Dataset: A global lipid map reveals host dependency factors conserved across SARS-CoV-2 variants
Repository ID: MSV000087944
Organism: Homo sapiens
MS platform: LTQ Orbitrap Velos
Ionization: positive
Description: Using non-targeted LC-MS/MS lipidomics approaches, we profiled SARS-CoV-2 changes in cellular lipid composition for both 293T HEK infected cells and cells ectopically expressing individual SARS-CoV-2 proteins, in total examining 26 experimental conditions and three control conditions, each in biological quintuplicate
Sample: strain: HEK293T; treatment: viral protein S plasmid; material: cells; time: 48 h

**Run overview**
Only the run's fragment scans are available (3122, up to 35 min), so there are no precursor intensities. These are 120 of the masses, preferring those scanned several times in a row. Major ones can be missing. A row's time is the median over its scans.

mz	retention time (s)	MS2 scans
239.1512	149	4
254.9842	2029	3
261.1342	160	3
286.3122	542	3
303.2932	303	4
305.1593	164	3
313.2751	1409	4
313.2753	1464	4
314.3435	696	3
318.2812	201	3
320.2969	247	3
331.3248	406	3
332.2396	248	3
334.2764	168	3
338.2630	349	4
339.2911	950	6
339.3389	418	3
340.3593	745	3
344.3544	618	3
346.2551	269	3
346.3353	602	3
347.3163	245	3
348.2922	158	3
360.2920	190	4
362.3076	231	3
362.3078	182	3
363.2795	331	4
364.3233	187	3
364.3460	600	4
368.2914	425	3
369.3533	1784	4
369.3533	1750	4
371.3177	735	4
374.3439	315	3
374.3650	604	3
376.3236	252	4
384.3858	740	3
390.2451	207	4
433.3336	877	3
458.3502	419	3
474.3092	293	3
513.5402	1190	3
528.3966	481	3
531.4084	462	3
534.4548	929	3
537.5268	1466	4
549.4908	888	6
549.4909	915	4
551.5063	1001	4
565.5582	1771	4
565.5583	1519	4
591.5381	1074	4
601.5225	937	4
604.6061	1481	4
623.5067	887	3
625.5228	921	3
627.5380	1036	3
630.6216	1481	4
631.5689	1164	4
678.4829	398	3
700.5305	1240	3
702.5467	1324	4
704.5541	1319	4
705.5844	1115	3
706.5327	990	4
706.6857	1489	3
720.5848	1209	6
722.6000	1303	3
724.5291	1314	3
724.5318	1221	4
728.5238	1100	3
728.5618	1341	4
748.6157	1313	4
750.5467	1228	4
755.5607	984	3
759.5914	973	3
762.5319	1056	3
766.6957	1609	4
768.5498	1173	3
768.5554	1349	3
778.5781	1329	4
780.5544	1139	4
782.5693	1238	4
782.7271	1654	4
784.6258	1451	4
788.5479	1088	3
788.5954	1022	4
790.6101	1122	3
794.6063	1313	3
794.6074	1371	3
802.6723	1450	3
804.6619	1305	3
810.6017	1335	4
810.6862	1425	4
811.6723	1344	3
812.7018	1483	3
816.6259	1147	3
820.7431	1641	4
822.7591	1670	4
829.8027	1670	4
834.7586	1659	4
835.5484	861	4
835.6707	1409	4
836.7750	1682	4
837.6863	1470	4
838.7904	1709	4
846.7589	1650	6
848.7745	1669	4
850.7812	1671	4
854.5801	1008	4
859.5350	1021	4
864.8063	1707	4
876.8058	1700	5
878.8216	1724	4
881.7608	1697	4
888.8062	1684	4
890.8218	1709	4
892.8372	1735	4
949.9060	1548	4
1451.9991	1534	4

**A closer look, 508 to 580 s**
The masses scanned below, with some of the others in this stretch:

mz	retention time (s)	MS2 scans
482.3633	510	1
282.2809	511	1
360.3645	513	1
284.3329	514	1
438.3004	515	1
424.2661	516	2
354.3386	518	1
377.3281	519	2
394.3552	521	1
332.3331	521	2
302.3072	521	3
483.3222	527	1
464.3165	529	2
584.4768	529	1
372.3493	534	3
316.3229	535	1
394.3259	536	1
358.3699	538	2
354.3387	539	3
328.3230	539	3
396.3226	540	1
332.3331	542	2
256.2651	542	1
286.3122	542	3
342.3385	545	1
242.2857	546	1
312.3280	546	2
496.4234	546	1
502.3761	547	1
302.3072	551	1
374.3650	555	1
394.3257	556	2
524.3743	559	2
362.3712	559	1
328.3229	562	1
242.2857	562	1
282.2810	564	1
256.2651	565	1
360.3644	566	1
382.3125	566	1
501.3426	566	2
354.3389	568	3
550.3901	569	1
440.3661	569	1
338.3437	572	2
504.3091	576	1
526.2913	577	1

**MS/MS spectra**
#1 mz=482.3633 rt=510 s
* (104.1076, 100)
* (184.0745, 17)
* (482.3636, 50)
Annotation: Probably LPC O-16:0, C24H52NO6P, as [M+H]+.
Assigned peaks:
- m/z 104.1076 C5H14NO+
- m/z 184.0745 C5H15NO4P+
- m/z 482.3636 C24H53NO6P+ (precursor)

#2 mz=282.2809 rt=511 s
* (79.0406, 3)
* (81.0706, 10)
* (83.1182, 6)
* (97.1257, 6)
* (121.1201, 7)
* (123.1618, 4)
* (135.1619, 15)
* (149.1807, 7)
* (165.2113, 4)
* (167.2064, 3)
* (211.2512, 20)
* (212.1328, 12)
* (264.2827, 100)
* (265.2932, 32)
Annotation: Ion formula C18H36NO+; adduct and structure open. A better scan would help confirm this. Some main peaks are unassigned, so the spectrum may be mixed.

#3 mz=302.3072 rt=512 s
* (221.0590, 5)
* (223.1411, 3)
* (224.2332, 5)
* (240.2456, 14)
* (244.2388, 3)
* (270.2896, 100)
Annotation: Tentative composition C18H40NO2+.

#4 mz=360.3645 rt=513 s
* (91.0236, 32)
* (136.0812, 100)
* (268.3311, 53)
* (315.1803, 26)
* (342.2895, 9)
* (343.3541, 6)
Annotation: Tentative composition C25H46N+. Some main peaks are unassigned, so the spectrum may be mixed.

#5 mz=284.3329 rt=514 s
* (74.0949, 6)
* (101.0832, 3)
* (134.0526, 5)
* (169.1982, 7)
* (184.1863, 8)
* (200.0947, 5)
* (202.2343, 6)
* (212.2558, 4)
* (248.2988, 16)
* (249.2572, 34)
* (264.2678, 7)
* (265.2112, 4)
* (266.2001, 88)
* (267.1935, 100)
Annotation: Tentative composition C19H42N+. A better scan would help confirm this. Some main peaks are unassigned, so the spectrum may be mixed.

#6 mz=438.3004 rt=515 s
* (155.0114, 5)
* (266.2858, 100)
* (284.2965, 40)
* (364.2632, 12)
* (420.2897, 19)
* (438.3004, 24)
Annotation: [M+H]+ of LPE O-16:1, C21H44NO6P; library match, given at the level the spectrum supports. Double-bond position and branching are not determined.
Assigned peaks:
- m/z 155.0114 C3H8O5P+
- m/z 266.2858 C18H36N+
- m/z 284.2965 C18H38NO+
- m/z 420.2897 C21H43NO5P+
- m/z 438.3004 C21H45NO6P+ (precursor)

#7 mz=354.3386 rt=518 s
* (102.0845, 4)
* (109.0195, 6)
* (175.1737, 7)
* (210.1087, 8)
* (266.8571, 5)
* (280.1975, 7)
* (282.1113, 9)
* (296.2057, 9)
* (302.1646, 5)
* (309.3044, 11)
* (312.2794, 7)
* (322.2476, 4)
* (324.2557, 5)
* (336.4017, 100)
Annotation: Tentative composition C22H44NO2+. Some main peaks are unassigned, so the spectrum may be mixed.

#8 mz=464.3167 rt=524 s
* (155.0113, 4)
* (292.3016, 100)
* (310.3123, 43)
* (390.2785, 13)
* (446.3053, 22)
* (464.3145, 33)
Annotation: Lipid LPE O-18:2 (C23H46NO6P, [M+H]+); chains and positions are not fixed.
Assigned peaks:
- m/z 155.0113 C3H8O5P+
- m/z 292.3016 C20H38N+
- m/z 310.3123 C20H40NO+
- m/z 390.2785 C20H41NO4P+
- m/z 446.3053 C23H45NO5P+
- m/z 464.3145 C23H47NO6P+ (precursor)

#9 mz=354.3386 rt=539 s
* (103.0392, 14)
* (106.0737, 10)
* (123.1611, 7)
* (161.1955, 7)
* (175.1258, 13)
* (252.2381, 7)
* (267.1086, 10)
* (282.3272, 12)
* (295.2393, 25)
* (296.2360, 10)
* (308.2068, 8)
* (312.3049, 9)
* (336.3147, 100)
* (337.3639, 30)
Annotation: Tentative composition C22H44NO2+. Some main peaks are unassigned, so the spectrum may be mixed.

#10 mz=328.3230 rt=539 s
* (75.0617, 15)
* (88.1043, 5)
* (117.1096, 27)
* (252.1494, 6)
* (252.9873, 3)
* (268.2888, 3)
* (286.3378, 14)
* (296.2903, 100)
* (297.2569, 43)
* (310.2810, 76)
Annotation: Tentative composition C20H42NO2+. Some main peaks are unassigned, so the spectrum may be mixed.

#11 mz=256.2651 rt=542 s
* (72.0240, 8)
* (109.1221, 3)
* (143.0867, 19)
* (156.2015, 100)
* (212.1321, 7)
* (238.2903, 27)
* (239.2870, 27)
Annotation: Tentative composition C16H34NO+. A better scan would help confirm this. Some main peaks are unassigned, so the spectrum may be mixed.

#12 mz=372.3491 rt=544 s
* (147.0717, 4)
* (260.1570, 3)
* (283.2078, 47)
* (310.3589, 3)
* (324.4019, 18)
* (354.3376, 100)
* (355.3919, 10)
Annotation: Ion formula C22H46NO3+; adduct and structure open.
Assigned peaks:
- m/z 354.3376 C22H44NO2+

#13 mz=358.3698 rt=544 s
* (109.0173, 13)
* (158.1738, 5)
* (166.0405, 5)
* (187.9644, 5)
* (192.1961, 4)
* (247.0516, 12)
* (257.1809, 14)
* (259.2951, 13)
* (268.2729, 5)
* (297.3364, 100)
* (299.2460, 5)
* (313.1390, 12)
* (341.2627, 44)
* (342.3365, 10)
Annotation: Tentative composition C22H48NO2+.

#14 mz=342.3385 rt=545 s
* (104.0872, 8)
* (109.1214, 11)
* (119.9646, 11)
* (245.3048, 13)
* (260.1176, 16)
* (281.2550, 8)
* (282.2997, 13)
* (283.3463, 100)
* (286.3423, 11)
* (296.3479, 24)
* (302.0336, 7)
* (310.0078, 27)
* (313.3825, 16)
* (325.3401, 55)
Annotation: Tentative composition C21H44NO2+. Some main peaks are unassigned, so the spectrum may be mixed.

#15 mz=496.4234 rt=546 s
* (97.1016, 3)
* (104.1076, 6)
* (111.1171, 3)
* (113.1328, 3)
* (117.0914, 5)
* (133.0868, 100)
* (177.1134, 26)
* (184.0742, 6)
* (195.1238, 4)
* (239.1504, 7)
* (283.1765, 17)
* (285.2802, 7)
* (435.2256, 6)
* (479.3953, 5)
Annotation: Tentatively 3,6,9,12,15,18-Hexaoxadotriacontan-1-ol, CCCCCCCCCCCCCCOCCOCCOCCOCCOCCOCCO or a related isomer (C26H54O7, [M+NH4]+).
Structure candidates for C26H54O7 [M+NH4]+, most likely first:
- 41% 3,6,9,12,15,18-Hexaoxadotriacontan-1-ol, CCCCCCCCCCCCCCOCCOCCOCCOCCOCCOCCO
- 7% CCCCCCCCCCCCC(C)OCCOCCOCCOCCOCCOCCO (in silico)
- 52% something else
Assigned peaks:
- m/z 117.0914 C6H13O2+
- m/z 195.1238 C8H19O5+
- m/z 239.1504 C10H23O6+
- m/z 283.1765 C12H27O7+
- m/z 479.3953 C26H55O7+

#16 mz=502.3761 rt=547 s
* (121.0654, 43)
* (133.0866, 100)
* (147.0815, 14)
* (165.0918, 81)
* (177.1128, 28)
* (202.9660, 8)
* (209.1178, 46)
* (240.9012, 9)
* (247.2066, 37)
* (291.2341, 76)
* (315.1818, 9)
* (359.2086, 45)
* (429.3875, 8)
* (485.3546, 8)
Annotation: Tentatively CCCCCCCCCc1ccc(OCCOCCOCCOCCOCCOCCO)cc1 or a related isomer (C27H48O7, [M+NH4]+).
Structure candidates for C27H48O7 [M+NH4]+, most likely first:
- 37% CCCCCCCCCc1ccc(OCCOCCOCCOCCOCCOCCO)cc1
- 29% CCCCCCC(C)(C)c1ccc(OCCOCCOCCOCCOCCOCCO)cc1
- 4% CCC(C)CCC(CC)c1ccc(OCCOCCOCCOCCOCCOCCO)cc1
- 30% something else
Assigned peaks:
- m/z 121.0654 C8H9O+
- m/z 147.0815 C10H11O+
- m/z 165.0918 C10H13O2+
- m/z 209.1178 C12H17O3+
- m/z 247.2066 C17H27O+
- m/z 315.1818 C16H27O6+
- m/z 359.2086 C18H31O7+

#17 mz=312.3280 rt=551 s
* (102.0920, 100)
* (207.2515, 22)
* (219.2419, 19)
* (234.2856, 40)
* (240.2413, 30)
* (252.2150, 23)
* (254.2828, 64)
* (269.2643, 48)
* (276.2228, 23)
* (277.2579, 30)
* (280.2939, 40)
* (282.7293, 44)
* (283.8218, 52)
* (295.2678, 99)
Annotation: Tentative composition C20H42NO+. Some main peaks are unassigned, so the spectrum may be mixed.

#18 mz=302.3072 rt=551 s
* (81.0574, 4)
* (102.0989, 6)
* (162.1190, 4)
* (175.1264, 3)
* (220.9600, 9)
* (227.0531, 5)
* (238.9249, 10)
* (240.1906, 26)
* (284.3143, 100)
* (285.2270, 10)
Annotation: Tentative composition C18H40NO2+. Some main peaks are unassigned, so the spectrum may be mixed.

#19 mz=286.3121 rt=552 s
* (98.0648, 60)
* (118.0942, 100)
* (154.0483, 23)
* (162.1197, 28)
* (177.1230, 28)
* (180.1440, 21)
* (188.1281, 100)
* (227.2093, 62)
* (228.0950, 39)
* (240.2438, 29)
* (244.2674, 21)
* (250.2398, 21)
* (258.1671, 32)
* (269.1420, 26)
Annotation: Tentative composition C18H40NO+. A better scan would help confirm this. Some main peaks are unassigned, so the spectrum may be mixed.

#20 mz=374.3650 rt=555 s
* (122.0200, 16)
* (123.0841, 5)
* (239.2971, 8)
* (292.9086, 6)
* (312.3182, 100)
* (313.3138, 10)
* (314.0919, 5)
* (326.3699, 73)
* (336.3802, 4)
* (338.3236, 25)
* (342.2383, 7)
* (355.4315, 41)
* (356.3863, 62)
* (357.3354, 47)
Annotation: Tentative composition C22H48NO3+. Some main peaks are unassigned, so the spectrum may be mixed.

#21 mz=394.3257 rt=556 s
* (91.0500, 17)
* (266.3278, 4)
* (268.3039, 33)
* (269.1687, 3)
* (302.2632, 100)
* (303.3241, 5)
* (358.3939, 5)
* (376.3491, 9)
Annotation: Tentative composition C25H45ClN+. A better scan would help confirm this.
Assigned peaks:
- m/z 302.2632 C18H37ClN+

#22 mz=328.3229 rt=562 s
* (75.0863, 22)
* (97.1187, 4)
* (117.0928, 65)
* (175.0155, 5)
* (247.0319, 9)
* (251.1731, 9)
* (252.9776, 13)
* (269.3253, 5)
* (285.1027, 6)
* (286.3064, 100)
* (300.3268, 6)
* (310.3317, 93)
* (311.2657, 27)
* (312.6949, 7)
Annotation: Ion formula C20H42NO2+; adduct and structure open. Some main peaks are unassigned, so the spectrum may be mixed.

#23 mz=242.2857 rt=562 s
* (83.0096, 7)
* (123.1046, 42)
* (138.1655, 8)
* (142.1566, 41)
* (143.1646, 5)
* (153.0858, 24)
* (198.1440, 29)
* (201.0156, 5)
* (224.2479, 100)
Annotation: Tentative composition C16H36N+.

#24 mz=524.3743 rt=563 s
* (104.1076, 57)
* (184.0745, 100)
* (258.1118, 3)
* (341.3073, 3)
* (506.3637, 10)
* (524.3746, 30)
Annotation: Fragments are those of a lysophosphatidylcholine. Mass fits LPC 18:0, C26H54NO7P, as [M+H]+. The spectrum gives chain length, not branching or attachment site.
Assigned peaks:
- m/z 104.1076 C5H14NO+
- m/z 184.0745 C5H15NO4P+
- m/z 506.3637 C26H53NO6P+
- m/z 524.3746 C26H55NO7P+ (precursor)

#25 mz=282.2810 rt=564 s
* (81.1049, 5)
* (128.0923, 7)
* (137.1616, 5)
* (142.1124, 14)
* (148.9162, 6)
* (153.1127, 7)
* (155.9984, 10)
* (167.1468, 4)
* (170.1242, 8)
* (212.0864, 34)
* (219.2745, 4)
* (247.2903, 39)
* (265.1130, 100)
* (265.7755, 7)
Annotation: Ion formula C18H36NO+; adduct and structure open. A better scan would help confirm this. Some main peaks are unassigned, so the spectrum may be mixed.

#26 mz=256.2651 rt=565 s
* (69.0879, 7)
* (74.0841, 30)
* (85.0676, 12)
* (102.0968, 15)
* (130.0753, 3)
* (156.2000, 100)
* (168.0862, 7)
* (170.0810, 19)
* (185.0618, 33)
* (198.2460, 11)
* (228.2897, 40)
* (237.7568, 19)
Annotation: Tentative composition C16H34NO+. A better scan would help confirm this. Some main peaks are unassigned, so the spectrum may be mixed.

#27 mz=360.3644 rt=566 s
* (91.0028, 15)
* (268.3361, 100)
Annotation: Tentative composition C25H46N+. Some main peaks are unassigned, so the spectrum may be mixed.

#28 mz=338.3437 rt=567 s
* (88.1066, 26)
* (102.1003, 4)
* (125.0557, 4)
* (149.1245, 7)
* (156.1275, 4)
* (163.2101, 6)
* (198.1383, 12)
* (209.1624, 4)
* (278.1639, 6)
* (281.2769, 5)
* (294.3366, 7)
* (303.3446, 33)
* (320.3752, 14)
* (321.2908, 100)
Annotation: Tentative composition C22H44NO+. A better scan would help confirm this. Some main peaks are unassigned, so the spectrum may be mixed.

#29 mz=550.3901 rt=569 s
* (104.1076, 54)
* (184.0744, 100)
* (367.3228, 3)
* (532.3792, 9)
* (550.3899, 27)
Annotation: lysophosphatidylcholine; LPC 20:1; C28H56NO7P; [M+H]+. The chain is known only by its carbons and double bonds.
Assigned peaks:
- m/z 104.1076 C5H14NO+
- m/z 184.0744 C5H15NO4P+
- m/z 532.3792 C28H55NO6P+
- m/z 550.3899 C28H57NO7P+ (precursor)

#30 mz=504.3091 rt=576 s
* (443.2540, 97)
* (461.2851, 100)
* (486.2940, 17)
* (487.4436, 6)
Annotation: Tentative composition C23H48NNaO7P+. A better scan would help confirm this.

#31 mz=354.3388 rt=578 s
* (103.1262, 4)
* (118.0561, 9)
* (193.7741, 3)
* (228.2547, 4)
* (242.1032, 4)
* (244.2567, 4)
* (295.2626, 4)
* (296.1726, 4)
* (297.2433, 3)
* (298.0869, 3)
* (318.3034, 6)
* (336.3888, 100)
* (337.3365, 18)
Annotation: Tentative composition C22H44NO2+. Some main peaks are unassigned, so the spectrum may be mixed.

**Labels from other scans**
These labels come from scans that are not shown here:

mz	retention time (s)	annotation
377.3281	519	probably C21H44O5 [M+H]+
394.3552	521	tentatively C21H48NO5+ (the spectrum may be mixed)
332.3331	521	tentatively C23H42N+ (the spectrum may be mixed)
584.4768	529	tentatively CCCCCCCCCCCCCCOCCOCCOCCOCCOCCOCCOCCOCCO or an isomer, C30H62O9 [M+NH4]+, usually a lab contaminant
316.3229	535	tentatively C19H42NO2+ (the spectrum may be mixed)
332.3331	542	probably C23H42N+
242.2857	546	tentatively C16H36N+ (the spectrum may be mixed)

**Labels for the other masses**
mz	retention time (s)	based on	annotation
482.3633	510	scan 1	likely LPC O-16:0, C24H52NO6P [M+H]+
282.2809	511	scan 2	probably C18H36NO+ (the spectrum may be mixed)
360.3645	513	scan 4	tentatively C25H46N+ (the spectrum may be mixed)
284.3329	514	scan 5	tentatively C19H42N+ (the spectrum may be mixed)
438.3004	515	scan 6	putatively LPE O-16:1, C21H44NO6P [M+H]+
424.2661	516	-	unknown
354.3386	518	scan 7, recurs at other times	tentatively C22H44NO2+ (the spectrum may be mixed) (perhaps background, or a peak's tail)
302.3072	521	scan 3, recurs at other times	tentatively C18H40NO2+ (perhaps background, or a peak's tail)
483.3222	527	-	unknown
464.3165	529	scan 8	LPE O-18:2, C23H46NO6P [M+H]+
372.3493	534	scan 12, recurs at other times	C22H46NO3+ (perhaps background, or a peak's tail)
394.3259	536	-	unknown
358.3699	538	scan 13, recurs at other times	tentatively C22H48NO2+ (perhaps background, or a peak's tail)
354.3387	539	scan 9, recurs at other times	tentatively C22H44NO2+ (the spectrum may be mixed) (perhaps background, or a peak's tail)
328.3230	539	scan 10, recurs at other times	tentatively C20H42NO2+ (the spectrum may be mixed) (perhaps background, or a peak's tail)
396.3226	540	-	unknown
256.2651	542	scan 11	tentatively C16H34NO+ (the spectrum may be mixed)
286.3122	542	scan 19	tentatively C18H40NO+ (the spectrum may be mixed)
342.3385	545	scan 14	tentatively C21H44NO2+ (the spectrum may be mixed)
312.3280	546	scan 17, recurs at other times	tentatively C20H42NO+ (the spectrum may be mixed) (perhaps background, or a peak's tail)
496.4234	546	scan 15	tentatively 3,6,9,12,15,18-Hexaoxadotriacontan-1-ol or an isomer, C26H54O7 [M+NH4]+, usually a lab contaminant
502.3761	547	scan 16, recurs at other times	tentatively CCCCCCCCCc1ccc(OCCOCCOCCOCCOCCOCCO)cc1 or an isomer, C27H48O7 [M+NH4]+, usually a lab contaminant (perhaps background, or a peak's tail)
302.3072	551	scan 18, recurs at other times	tentatively C18H40NO2+ (the spectrum may be mixed) (perhaps background, or a peak's tail)
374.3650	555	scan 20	tentatively C22H48NO3+ (the spectrum may be mixed)
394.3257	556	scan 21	tentatively C25H45ClN+
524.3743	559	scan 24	LPC 18:0, C26H54NO7P [M+H]+
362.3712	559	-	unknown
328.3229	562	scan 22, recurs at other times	probably C20H42NO2+ (the spectrum may be mixed) (perhaps background, or a peak's tail)
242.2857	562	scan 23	tentatively C16H36N+
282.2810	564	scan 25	probably C18H36NO+ (the spectrum may be mixed)
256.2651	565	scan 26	tentatively C16H34NO+ (the spectrum may be mixed)
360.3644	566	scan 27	tentatively C25H46N+ (the spectrum may be mixed)
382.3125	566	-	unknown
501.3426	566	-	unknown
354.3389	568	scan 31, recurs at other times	tentatively C22H44NO2+ (the spectrum may be mixed) (perhaps background, or a peak's tail)
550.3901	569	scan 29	LPC 20:1, C28H56NO7P [M+H]+
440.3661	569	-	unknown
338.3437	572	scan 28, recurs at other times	tentatively C22H44NO+ (the spectrum may be mixed) (perhaps background, or a peak's tail)
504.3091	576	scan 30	tentatively C23H48NNaO7P+
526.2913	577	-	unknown